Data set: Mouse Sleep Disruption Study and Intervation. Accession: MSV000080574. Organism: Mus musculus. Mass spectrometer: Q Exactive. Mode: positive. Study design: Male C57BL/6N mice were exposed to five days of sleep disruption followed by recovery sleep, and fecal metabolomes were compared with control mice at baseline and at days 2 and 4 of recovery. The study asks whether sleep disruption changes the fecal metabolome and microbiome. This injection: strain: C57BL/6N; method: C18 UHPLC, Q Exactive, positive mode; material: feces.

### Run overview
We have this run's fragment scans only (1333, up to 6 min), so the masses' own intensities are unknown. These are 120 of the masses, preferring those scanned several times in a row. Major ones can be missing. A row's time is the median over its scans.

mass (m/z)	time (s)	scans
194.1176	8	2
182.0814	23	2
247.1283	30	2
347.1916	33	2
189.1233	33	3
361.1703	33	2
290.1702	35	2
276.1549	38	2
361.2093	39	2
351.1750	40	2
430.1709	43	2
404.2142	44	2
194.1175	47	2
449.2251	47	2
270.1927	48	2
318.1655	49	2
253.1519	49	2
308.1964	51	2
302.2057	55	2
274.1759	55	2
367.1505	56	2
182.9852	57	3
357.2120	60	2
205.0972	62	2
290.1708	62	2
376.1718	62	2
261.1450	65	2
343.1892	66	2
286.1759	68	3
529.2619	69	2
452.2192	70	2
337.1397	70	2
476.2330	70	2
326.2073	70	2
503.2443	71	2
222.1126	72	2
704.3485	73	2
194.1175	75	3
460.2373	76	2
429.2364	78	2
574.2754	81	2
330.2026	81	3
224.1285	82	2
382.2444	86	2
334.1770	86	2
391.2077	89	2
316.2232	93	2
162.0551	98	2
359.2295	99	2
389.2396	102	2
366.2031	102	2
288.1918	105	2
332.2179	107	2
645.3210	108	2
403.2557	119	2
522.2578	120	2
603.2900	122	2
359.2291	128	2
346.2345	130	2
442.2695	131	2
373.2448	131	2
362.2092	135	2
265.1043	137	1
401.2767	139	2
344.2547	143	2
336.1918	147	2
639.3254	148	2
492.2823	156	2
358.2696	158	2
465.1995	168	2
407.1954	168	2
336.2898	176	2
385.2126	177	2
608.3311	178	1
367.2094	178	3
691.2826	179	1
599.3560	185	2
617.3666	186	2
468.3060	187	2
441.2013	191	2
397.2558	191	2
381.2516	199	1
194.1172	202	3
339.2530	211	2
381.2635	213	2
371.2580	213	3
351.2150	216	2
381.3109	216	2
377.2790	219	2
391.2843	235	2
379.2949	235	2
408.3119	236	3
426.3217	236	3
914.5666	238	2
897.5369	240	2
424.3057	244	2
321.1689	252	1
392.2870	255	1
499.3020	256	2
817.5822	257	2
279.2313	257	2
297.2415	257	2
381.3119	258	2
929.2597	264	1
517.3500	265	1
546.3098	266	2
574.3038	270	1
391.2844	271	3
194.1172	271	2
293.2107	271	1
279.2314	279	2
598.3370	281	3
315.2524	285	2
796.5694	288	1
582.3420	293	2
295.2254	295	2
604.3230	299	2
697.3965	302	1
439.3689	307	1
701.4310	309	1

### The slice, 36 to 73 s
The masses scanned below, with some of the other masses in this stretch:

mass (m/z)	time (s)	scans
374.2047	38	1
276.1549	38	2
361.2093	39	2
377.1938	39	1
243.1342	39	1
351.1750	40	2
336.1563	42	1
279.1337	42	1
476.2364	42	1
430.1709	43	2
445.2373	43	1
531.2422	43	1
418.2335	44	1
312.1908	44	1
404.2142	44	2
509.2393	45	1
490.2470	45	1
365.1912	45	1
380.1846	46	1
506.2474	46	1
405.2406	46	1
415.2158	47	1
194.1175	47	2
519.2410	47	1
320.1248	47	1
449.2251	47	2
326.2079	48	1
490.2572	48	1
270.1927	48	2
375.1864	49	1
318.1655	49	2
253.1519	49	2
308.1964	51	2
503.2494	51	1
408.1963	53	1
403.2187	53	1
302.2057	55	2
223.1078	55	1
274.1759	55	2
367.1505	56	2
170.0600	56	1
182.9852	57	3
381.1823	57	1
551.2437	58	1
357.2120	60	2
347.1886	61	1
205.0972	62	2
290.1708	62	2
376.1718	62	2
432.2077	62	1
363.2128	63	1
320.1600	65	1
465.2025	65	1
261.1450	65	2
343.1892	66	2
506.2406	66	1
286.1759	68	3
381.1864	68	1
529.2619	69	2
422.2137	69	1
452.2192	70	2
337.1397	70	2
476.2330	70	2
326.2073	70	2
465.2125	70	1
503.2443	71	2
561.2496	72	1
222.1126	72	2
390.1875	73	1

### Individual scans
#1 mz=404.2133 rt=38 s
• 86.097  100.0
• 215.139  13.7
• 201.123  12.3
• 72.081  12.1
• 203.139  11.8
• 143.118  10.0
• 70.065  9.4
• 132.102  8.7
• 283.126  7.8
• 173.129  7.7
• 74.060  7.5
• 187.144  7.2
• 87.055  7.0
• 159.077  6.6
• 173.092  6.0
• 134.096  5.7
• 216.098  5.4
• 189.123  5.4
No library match. Candidate ion formulas, none certain: C16H30N5O7+, score 0.35. Fragments with one fitting formula: 134.096 C9H12N+, 132.102 C6H14NO2+, 87.055 C3H7N2O+, 86.097 C5H12N+, 74.060 C3H8NO+, 72.081 C4H10N+, 70.065 C4H8N+.

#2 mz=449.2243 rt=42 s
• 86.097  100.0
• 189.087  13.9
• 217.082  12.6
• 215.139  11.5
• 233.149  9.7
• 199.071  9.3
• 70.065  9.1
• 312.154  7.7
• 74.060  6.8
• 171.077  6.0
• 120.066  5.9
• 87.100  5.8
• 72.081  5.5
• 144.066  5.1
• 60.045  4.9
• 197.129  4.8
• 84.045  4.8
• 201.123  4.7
Ion C18H33N4O9+, likely [M+H]+ of C18H32N4O9; structure open.
Peak formulas, by exact mass: m/z 60.045 C2H6NO+; m/z 70.065 C4H8N+; m/z 72.081 C4H10N+; m/z 74.060 C3H8NO+; m/z 84.045 C4H6NO+; m/z 86.097 C5H12N+; m/z 144.066 C6H10NO3+; m/z 171.077 C7H11N2O3+; m/z 189.087 C7H13N2O4+; m/z 197.129 C10H17N2O2+; m/z 199.071 C8H11N2O4+; m/z 201.123 C9H17N2O3+; m/z 215.139 C10H19N2O3+; m/z 217.082 C8H13N2O5+; m/z 233.149 C10H21N2O4+; m/z 312.154 C14H22N3O5+

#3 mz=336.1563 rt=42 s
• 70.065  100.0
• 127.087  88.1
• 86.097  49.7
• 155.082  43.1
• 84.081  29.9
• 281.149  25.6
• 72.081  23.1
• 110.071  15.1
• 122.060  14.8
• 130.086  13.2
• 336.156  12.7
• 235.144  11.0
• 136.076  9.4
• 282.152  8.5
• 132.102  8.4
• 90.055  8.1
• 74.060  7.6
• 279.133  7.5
[M+H]+ of C16H21N3O5; a weak lead is Gly-Pro-Tyr, NCC(=O)N1CCCC1C(=O)NC(Cc1ccc(O)cc1)C(=O)O or something close to it.
Ranked candidates for C16H21N3O5 [M+H]+: Gly-Pro-Tyr, NCC(=O)N1CCCC1C(=O)NC(Cc1ccc(O)cc1)C(=O)O (0.35); other (0.65)
Peak formulas, by exact mass: m/z 70.065 C4H8N+; m/z 72.081 C4H10N+; m/z 74.060 C3H8NO+; m/z 84.081 C5H10N+; m/z 86.097 C5H12N+; m/z 90.055 C3H8NO2+; m/z 110.071 C5H8N3+; m/z 122.060 C7H8NO+; m/z 127.087 C6H11N2O+; m/z 130.086 C6H12NO2+; m/z 132.102 C6H14NO2+; m/z 136.076 C8H10NO+; m/z 155.082 C7H11N2O2+; m/z 235.144 C13H19N2O2+; m/z 279.133 C14H19N2O4+; m/z 281.149 C14H21N2O4+; m/z 336.156 C16H22N3O5+ (precursor)

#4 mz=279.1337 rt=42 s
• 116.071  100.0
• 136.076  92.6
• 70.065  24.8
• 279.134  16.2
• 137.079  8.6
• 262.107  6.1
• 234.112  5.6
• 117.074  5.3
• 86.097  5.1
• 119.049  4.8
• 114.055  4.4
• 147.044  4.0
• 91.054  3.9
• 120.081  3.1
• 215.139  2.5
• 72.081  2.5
The ion is C14H19N2O4+. Class: Carboxylic acids and derivatives. Possibly formed in the source.
Peak formulas, by exact mass: m/z 70.065 C4H8N+; m/z 86.097 C5H12N+; m/z 114.055 C5H8NO2+; m/z 116.071 C5H10NO2+; m/z 119.049 C8H7O+; m/z 136.076 C8H10NO+; m/z 147.044 C9H7O2+; m/z 234.112 C13H16NO3+; m/z 262.107 C14H16NO4+; m/z 279.134 C14H19N2O4+ (precursor)

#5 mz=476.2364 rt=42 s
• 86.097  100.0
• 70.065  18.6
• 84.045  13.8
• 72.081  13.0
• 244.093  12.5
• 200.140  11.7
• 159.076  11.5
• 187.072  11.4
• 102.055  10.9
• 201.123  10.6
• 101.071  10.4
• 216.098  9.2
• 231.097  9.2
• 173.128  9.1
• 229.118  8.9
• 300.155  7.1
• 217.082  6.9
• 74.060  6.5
Ion C19H34N5O9+, likely [M+H]+ of C19H33N5O9; structure open. A better scan would help confirm this.
Peak formulas, by exact mass: m/z 70.065 C4H8N+; m/z 72.081 C4H10N+; m/z 74.060 C3H8NO+; m/z 84.045 C4H6NO+; m/z 86.097 C5H12N+; m/z 101.071 C4H9N2O+; m/z 102.055 C4H8NO2+; m/z 159.076 C6H11N2O3+; m/z 173.128 C8H17N2O2+; m/z 187.072 C7H11N2O4+; m/z 200.140 C9H18N3O2+; m/z 201.123 C9H17N2O3+; m/z 216.098 C8H14N3O4+; m/z 217.082 C8H13N2O5+; m/z 229.118 C10H17N2O4+; m/z 231.097 C9H15N2O5+; m/z 244.093 C9H14N3O5+; m/z 300.155 C13H22N3O5+

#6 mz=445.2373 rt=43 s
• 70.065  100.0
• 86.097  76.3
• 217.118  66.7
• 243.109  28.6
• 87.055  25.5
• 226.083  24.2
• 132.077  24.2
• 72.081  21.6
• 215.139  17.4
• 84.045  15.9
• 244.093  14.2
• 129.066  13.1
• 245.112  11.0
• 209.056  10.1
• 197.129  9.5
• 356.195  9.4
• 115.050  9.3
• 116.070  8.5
Tentative composition C18H33N6O7+. A better scan would help confirm this.
Peak formulas, by exact mass: m/z 70.065 C4H8N+; m/z 72.081 C4H10N+; m/z 84.045 C4H6NO+; m/z 86.097 C5H12N+; m/z 87.055 C3H7N2O+; m/z 115.050 C4H7N2O2+; m/z 116.070 C5H10NO2+; m/z 129.066 C5H9N2O2+; m/z 132.077 C4H10N3O2+; m/z 197.129 C10H17N2O2+; m/z 215.139 C10H19N2O3+; m/z 226.083 C9H12N3O4+; m/z 243.109 C9H15N4O4+; m/z 244.093 C9H14N3O5+

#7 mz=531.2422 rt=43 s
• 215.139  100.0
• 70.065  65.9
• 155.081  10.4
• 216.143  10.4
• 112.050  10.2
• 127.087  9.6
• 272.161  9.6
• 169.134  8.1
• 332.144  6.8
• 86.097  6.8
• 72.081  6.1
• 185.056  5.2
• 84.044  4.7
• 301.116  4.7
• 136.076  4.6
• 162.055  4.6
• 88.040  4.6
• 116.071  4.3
Ion C21H35N6O10+, likely [M+H]+ of C21H34N6O10; structure open.
Ranked candidates for C21H34N6O10 [M+H]+: CC(C)C(NC(=O)C1CCCN1C(=O)CNC(=O)CNC(=O)C(CC(=O)O)NC(=O)C(N)CO)C(=O)O (in silico) (0.13); other (0.87)
Peak formulas, by exact mass: m/z 70.065 C4H8N+; m/z 72.081 C4H10N+; m/z 84.044 C4H6NO+; m/z 86.097 C5H12N+; m/z 88.040 C3H6NO2+; m/z 112.050 C4H6N3O+; m/z 116.071 C5H10NO2+; m/z 127.087 C6H11N2O+; m/z 136.076 C8H10NO+; m/z 155.081 C7H11N2O2+; m/z 162.055 C9H8NO2+; m/z 169.134 C9H17N2O+; m/z 185.056 C7H9N2O4+; m/z 215.139 C10H19N2O3+; m/z 272.161 C12H22N3O4+; m/z 332.144 C13H22N3O7+

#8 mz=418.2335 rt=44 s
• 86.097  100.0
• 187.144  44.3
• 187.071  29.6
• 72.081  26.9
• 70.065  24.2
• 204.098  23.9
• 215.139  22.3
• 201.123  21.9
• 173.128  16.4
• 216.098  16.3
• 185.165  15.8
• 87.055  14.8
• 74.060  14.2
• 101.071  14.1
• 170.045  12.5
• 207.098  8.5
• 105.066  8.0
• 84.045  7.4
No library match. Candidate ion formulas, none certain: C22H32N3O5+, score 0.32. Fragments with one fitting formula: 105.066 C3H9N2O2+, 101.071 C4H9N2O+, 87.055 C3H7N2O+, 86.097 C5H12N+, 84.045 C4H6NO+, 74.060 C3H8NO+, 72.081 C4H10N+, 70.065 C4H8N+.

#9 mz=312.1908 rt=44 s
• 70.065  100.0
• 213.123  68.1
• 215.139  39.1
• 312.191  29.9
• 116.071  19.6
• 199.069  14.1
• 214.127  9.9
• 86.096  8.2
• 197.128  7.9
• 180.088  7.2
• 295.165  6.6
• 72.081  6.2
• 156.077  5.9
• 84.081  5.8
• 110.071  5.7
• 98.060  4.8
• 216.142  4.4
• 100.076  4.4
Tentative: Val-pro-pro (C15H25N3O4, [M+H]+), CC(C)C(N)C(=O)N1CCCC1C(=O)N1CCCC1C(=O)O, or a close isomer.
Peak formulas, by exact mass: m/z 70.065 C4H8N+; m/z 72.081 C4H10N+; m/z 116.071 C5H10NO2+; m/z 197.128 C10H17N2O2+; m/z 213.123 C10H17N2O3+; m/z 312.191 C15H26N3O4+ (precursor)

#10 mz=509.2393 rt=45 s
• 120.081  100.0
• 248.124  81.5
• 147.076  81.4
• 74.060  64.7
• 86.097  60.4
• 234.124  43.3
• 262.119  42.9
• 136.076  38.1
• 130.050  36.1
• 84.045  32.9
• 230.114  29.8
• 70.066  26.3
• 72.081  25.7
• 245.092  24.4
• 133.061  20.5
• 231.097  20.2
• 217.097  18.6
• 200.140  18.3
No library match. Formula: undetermined. Fragments with one fitting formula: 147.076 C5H11N2O3+, 130.050 C5H8NO3+, 86.097 C5H12N+, 84.045 C4H6NO+, 74.060 C3H8NO+, 72.081 C4H10N+, 70.066 C4H8N+.

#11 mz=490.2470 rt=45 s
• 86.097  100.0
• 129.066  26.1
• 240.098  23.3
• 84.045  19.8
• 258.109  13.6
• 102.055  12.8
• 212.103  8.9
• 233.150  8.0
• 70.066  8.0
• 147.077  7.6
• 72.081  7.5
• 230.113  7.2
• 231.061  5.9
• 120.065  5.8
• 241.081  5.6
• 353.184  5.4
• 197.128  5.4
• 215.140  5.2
Ion C20H36N5O9+, likely [M+H]+ of C20H35N5O9; structure open.
Peak formulas, by exact mass: m/z 70.066 C4H8N+; m/z 72.081 C4H10N+; m/z 84.045 C4H6NO+; m/z 86.097 C5H12N+; m/z 102.055 C4H8NO2+; m/z 129.066 C5H9N2O2+; m/z 147.077 C5H11N2O3+; m/z 197.128 C10H17N2O2+; m/z 212.103 C9H14N3O3+; m/z 215.140 C10H19N2O3+; m/z 230.113 C9H16N3O4+; m/z 231.061 C8H11N2O6+; m/z 233.150 C10H21N2O4+; m/z 240.098 C10H14N3O4+; m/z 241.081 C10H13N2O5+; m/z 258.109 C10H16N3O5+

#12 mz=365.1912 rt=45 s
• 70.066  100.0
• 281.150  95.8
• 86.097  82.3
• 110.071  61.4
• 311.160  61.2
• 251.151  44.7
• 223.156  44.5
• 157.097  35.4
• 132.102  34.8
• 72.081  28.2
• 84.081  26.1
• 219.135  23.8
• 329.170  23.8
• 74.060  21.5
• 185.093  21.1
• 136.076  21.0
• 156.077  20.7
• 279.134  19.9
Ion C15H29N2O8+, likely [M+H]+ of C15H28N2O8; structure open.
Peak formulas, by exact mass: m/z 70.066 C4H8N+; m/z 72.081 C4H10N+; m/z 74.060 C3H8NO+; m/z 84.081 C5H10N+; m/z 86.097 C5H12N+; m/z 132.102 C6H14NO2+; m/z 136.076 C8H10NO+; m/z 157.097 C7H13N2O2+; m/z 185.093 C8H13N2O3+; m/z 219.135 C9H19N2O4+; m/z 223.156 C13H21NO2+•; m/z 251.151 C14H21NO3+•; m/z 279.134 C14H19N2O4+; m/z 281.150 C14H21N2O4+; m/z 311.160 C15H23N2O5+; m/z 329.170 C15H25N2O6+

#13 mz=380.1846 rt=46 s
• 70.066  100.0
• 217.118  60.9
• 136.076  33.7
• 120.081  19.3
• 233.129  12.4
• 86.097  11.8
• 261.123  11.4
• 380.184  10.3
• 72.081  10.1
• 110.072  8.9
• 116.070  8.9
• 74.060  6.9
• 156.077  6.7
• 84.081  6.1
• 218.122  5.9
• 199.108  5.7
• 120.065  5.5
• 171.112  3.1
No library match. Candidate ion formulas, none certain: C15H30N3O6S+, score 0.49. Fragments with one fitting formula: 116.070 C5H10NO2+, 86.097 C5H12N+, 84.081 C5H10N+, 74.060 C3H8NO+, 72.081 C4H10N+, 70.066 C4H8N+.

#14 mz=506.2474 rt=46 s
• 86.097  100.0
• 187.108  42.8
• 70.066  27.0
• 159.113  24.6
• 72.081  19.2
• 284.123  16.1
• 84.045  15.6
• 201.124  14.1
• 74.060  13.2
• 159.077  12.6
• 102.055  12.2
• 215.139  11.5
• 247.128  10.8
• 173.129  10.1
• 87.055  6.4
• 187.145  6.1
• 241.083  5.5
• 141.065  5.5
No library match. Formula: undetermined. Fragments with one fitting formula: 141.065 C6H9N2O2+, 102.055 C4H8NO2+, 87.055 C3H7N2O+, 86.097 C5H12N+, 84.045 C4H6NO+, 74.060 C3H8NO+, 72.081 C4H10N+, 70.066 C4H8N+.

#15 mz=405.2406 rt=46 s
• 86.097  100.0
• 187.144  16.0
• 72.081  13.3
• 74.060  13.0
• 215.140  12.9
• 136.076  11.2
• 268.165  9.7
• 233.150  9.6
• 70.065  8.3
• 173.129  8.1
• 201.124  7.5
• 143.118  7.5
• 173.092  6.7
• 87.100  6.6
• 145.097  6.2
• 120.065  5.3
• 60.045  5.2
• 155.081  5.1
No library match. Candidate ion formulas, none certain: C19H37N2O5S+, score 0.18. Fragments with one fitting formula: 173.092 C7H13N2O3+, 145.097 C6H13N2O2+, 143.118 C7H15N2O+, 136.076 C8H10NO+, 86.097 C5H12N+, 74.060 C3H8NO+, 72.081 C4H10N+, 70.065 C4H8N+, 60.045 C2H6NO+.

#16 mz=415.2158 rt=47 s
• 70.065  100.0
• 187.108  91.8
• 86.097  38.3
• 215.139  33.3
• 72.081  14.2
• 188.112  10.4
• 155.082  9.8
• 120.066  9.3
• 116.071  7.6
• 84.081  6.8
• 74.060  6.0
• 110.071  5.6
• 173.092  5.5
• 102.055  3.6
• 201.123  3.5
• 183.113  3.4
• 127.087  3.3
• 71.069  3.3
Ion C18H31N4O7+, likely [M+H]+ of C18H30N4O7; structure open.
Peak formulas, by exact mass: m/z 70.065 C4H8N+; m/z 72.081 C4H10N+; m/z 74.060 C3H8NO+; m/z 84.081 C5H10N+; m/z 86.097 C5H12N+; m/z 110.071 C5H8N3+; m/z 116.071 C5H10NO2+; m/z 155.082 C7H11N2O2+; m/z 173.092 C7H13N2O3+; m/z 187.108 C8H15N2O3+; m/z 215.139 C10H19N2O3+

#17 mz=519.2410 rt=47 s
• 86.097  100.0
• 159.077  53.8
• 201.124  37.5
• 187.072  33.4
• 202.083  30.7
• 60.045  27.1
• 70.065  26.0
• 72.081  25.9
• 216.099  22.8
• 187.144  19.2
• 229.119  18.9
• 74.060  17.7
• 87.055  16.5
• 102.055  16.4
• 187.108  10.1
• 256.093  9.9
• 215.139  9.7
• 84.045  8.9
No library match. Formula: undetermined. Fragments with one fitting formula: 102.055 C4H8NO2+, 87.055 C3H7N2O+, 86.097 C5H12N+, 84.045 C4H6NO+, 74.060 C3H8NO+, 72.081 C4H10N+, 70.065 C4H8N+, 60.045 C2H6NO+.

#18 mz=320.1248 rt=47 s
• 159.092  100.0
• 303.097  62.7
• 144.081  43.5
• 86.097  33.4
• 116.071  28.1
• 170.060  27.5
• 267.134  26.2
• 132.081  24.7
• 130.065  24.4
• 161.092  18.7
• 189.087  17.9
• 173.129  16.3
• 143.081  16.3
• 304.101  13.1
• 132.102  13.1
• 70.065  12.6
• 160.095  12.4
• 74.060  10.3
Likely Tryptophyl-Aspartate, NC(Cc1c[nH]c2ccccc12)C(=O)NC(CC(=O)O)C(=O)O or a close isomer (C15H17N3O5, [M+H]+).
Peak formulas, by exact mass: m/z 70.065 C4H8N+; m/z 74.060 C3H8NO+; m/z 86.097 C5H12N+; m/z 116.071 C5H10NO2+; m/z 130.065 C9H8N+; m/z 132.081 C9H10N+; m/z 143.081 C6H11N2O2+; m/z 144.081 C10H10N+; m/z 159.092 C10H11N2+; m/z 161.092 C6H13N2O3+; m/z 170.060 C11H8NO+; m/z 189.087 C7H13N2O4+; m/z 303.097 C15H15N2O5+

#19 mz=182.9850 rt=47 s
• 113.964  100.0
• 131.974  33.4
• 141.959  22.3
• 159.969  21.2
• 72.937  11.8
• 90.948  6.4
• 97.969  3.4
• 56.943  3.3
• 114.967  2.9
Likely inorganic or metal-containing ion.

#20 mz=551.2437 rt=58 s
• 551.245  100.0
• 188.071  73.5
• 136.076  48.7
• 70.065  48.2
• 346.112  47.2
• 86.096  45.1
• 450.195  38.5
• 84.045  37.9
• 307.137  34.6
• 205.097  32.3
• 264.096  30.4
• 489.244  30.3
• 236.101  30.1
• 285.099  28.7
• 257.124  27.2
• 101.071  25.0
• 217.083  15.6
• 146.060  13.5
Ion C22H36N6NaO9+, likely [M+Na]+ of C22H36N6O9; structure open. Another ion of the same compound would help confirm this.
Peak formulas, by exact mass: m/z 70.065 C4H8N+; m/z 84.045 C4H6NO+; m/z 86.096 C5H12N+; m/z 101.071 C4H9N2O+; m/z 136.076 C8H10NO+; m/z 146.060 C9H8NO+; m/z 188.071 C11H10NO2+; m/z 205.097 C11H13N2O2+; m/z 236.101 C9H15N3NaO3+; m/z 264.096 C10H15N3NaO4+; m/z 450.195 C18H29N5NaO7+; m/z 489.244 C21H34N6NaO6+; m/z 551.245 C22H36N6NaO9+ (precursor)

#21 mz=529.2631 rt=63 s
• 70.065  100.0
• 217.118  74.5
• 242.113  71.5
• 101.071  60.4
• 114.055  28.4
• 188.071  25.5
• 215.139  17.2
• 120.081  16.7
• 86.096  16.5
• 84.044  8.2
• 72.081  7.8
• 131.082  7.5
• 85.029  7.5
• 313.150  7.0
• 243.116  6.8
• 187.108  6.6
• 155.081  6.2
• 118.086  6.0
Ion C22H37N6O9+, likely [M+H]+ of C22H36N6O9; structure open.
Peak formulas, by exact mass: m/z 70.065 C4H8N+; m/z 72.081 C4H10N+; m/z 84.044 C4H6NO+; m/z 85.029 C4H5O2+; m/z 86.096 C5H12N+; m/z 101.071 C4H9N2O+; m/z 114.055 C5H8NO2+; m/z 118.086 C5H12NO2+; m/z 131.082 C5H11N2O2+; m/z 155.081 C7H11N2O2+; m/z 187.108 C8H15N2O3+; m/z 188.071 C11H10NO2+; m/z 215.139 C10H19N2O3+; m/z 217.118 C9H17N2O4+; m/z 242.113 C10H16N3O4+

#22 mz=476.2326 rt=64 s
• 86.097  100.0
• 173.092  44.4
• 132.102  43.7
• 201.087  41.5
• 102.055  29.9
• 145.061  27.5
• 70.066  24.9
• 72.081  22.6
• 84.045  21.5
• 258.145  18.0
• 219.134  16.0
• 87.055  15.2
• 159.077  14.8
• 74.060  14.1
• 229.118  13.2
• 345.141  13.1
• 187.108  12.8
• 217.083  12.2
Ion C19H34N5O9+, likely [M+H]+ of C19H33N5O9; structure open.
Peak formulas, by exact mass: m/z 70.066 C4H8N+; m/z 72.081 C4H10N+; m/z 74.060 C3H8NO+; m/z 84.045 C4H6NO+; m/z 86.097 C5H12N+; m/z 87.055 C3H7N2O+; m/z 102.055 C4H8NO2+; m/z 132.102 C6H14NO2+; m/z 145.061 C5H9N2O3+; m/z 159.077 C6H11N2O3+; m/z 173.092 C7H13N2O3+; m/z 187.108 C8H15N2O3+; m/z 201.087 C8H13N2O4+; m/z 217.083 C8H13N2O5+; m/z 219.134 C9H19N2O4+; m/z 229.118 C10H17N2O4+; m/z 258.145 C11H20N3O4+; m/z 345.141 C13H21N4O7+

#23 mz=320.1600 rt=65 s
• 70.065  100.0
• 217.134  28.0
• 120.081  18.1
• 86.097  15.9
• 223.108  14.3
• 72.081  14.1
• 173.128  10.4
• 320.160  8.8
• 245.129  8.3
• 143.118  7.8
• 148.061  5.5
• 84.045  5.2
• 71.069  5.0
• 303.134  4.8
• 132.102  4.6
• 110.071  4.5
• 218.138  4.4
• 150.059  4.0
The ion is C16H22N3O4+. Class: Polypeptides.
Peak formulas, by exact mass: m/z 70.065 C4H8N+; m/z 72.081 C4H10N+; m/z 84.045 C4H6NO+; m/z 86.097 C5H12N+; m/z 110.071 C5H8N3+; m/z 132.102 C6H14NO2+; m/z 143.118 C7H15N2O+; m/z 148.061 C5H10NO4+; m/z 173.128 C8H17N2O2+; m/z 217.134 C13H17N2O+; m/z 223.108 C11H15N2O3+; m/z 245.129 C14H17N2O2+; m/z 303.134 C16H19N2O4+; m/z 320.160 C16H22N3O4+ (precursor)

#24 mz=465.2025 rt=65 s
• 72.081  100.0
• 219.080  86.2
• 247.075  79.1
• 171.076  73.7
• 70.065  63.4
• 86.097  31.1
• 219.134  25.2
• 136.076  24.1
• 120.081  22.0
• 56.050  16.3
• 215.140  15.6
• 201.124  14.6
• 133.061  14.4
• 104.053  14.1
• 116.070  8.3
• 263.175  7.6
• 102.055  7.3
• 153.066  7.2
Ion C18H33N4O8S+, likely [M+H]+ of C18H32N4O8S; structure open.
Ranked candidates for C18H32N4O8S [M+H]+: CSCCC(NC(=O)C(N)CC(=O)O)C(=O)NC(C(=O)NC(C(=O)O)C(C)O)C(C)C (in silico) (0.15); other (0.85)
Peak formulas, by exact mass: m/z 56.050 C3H6N+; m/z 70.065 C4H8N+; m/z 72.081 C4H10N+; m/z 86.097 C5H12N+; m/z 102.055 C4H8NO2+; m/z 104.053 C4H10NS+; m/z 116.070 C5H10NO2+; m/z 133.061 C4H9N2O3+; m/z 136.076 C8H10NO+; m/z 153.066 C7H9N2O2+; m/z 171.076 C7H11N2O3+; m/z 201.124 C9H17N2O3+; m/z 215.140 C10H19N2O3+; m/z 219.134 C9H19N2O4+; m/z 263.175 C15H23N2O2+

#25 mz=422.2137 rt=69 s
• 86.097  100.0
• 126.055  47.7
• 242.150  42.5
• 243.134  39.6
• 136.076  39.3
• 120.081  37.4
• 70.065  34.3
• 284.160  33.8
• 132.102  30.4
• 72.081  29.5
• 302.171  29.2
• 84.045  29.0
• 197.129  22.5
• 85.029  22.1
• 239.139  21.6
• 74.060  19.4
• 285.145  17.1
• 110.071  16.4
The ion is C17H32N3O9+. Another ion of the same compound would help confirm this.
Peak formulas, by exact mass: m/z 70.065 C4H8N+; m/z 72.081 C4H10N+; m/z 74.060 C3H8NO+; m/z 84.045 C4H6NO+; m/z 85.029 C4H5O2+; m/z 86.097 C5H12N+; m/z 110.071 C5H8N3+; m/z 126.055 C6H8NO2+; m/z 132.102 C6H14NO2+; m/z 136.076 C8H10NO+; m/z 197.129 C10H17N2O2+; m/z 239.139 C12H19N2O3+; m/z 242.150 C11H20N3O3+; m/z 243.134 C11H19N2O4+; m/z 284.160 C13H22N3O4+; m/z 285.145 C13H21N2O5+; m/z 302.171 C13H24N3O5+

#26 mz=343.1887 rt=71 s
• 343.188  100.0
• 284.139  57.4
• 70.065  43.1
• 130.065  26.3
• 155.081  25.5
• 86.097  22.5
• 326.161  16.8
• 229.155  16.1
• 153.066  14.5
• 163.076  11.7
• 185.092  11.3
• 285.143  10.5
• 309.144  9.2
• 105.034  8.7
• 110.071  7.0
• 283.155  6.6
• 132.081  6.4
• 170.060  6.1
Ion C17H23N6O2+, likely [M+H]+ of C17H22N6O2; structure open.
Ranked candidates for C17H22N6O2 [M+H]+: NC(N)=NCCCC1NC(=O)C(Cc2c[nH]c3ccccc23)NC1=O (0.50); other (0.50)
Peak formulas, by exact mass: m/z 70.065 C4H8N+; m/z 86.097 C5H12N+; m/z 105.034 C7H5O+; m/z 110.071 C5H8N3+; m/z 130.065 C9H8N+; m/z 132.081 C9H10N+; m/z 153.066 C7H9N2O2+; m/z 155.081 C7H11N2O2+; m/z 163.076 C10H11O2+; m/z 170.060 C11H8NO+; m/z 283.155 C16H19N4O+; m/z 284.139 C16H18N3O2+; m/z 309.144 C16H17N6O+; m/z 326.161 C17H20N5O2+; m/z 343.188 C17H23N6O2+ (precursor)

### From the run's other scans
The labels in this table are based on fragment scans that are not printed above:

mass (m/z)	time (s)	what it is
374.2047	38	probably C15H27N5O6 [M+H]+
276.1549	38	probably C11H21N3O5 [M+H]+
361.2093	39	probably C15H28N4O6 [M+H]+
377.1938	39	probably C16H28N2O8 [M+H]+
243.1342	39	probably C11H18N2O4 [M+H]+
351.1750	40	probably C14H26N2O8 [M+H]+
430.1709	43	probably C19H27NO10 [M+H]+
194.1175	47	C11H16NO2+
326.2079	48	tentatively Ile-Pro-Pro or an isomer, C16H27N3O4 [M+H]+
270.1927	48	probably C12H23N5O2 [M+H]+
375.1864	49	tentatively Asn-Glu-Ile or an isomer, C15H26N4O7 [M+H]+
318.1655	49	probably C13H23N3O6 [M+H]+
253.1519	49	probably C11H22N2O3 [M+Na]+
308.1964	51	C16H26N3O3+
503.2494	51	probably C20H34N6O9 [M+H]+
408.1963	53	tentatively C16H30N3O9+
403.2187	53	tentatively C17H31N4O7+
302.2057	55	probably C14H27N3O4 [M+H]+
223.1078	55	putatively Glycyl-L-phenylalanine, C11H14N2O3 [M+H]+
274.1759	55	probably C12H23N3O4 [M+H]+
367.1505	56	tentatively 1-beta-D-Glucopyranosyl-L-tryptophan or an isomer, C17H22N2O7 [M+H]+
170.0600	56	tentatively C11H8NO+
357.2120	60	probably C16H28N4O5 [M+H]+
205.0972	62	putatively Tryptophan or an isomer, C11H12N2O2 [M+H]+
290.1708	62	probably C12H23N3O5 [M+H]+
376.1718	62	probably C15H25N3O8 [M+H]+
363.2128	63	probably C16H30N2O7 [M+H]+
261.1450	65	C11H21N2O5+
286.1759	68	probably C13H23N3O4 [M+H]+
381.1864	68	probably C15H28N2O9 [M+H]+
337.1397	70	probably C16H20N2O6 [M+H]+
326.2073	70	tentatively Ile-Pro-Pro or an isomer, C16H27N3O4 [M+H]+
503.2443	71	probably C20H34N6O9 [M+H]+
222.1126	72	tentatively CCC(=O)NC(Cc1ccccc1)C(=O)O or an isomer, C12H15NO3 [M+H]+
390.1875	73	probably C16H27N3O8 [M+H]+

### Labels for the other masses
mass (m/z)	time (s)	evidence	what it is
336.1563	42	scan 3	tentatively Gly-Pro-Tyr or an isomer, C16H21N3O5 [M+H]+
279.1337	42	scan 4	C14H19N2O4+
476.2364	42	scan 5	probably C19H33N5O9 [M+H]+
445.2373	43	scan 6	tentatively C18H33N6O7+
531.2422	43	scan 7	probably C21H34N6O10 [M+H]+
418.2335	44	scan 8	no label
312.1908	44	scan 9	tentatively Val-pro-pro or an isomer, C15H25N3O4 [M+H]+
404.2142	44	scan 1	no label
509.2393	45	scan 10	no label
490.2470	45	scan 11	probably C20H35N5O9 [M+H]+
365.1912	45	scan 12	probably C15H28N2O8 [M+H]+
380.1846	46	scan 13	no label
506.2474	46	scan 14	no label
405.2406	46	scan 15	no label
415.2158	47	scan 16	probably C18H30N4O7 [M+H]+
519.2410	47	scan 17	no label
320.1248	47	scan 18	likely Tryptophyl-Aspartate or an isomer, C15H17N3O5 [M+H]+
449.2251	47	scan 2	probably C18H32N4O9 [M+H]+
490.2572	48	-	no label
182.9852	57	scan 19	probably an inorganic or metal-containing ion
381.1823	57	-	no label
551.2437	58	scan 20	probably C22H36N6O9 [M+Na]+
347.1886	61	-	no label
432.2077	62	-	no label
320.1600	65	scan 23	C16H22N3O4+
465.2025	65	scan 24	probably C18H32N4O8S [M+H]+
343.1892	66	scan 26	probably C17H22N6O2 [M+H]+
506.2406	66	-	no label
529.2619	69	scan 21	probably C22H36N6O9 [M+H]+
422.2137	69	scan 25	probably C17H32N3O9+
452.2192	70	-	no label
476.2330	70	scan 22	probably C19H33N5O9 [M+H]+
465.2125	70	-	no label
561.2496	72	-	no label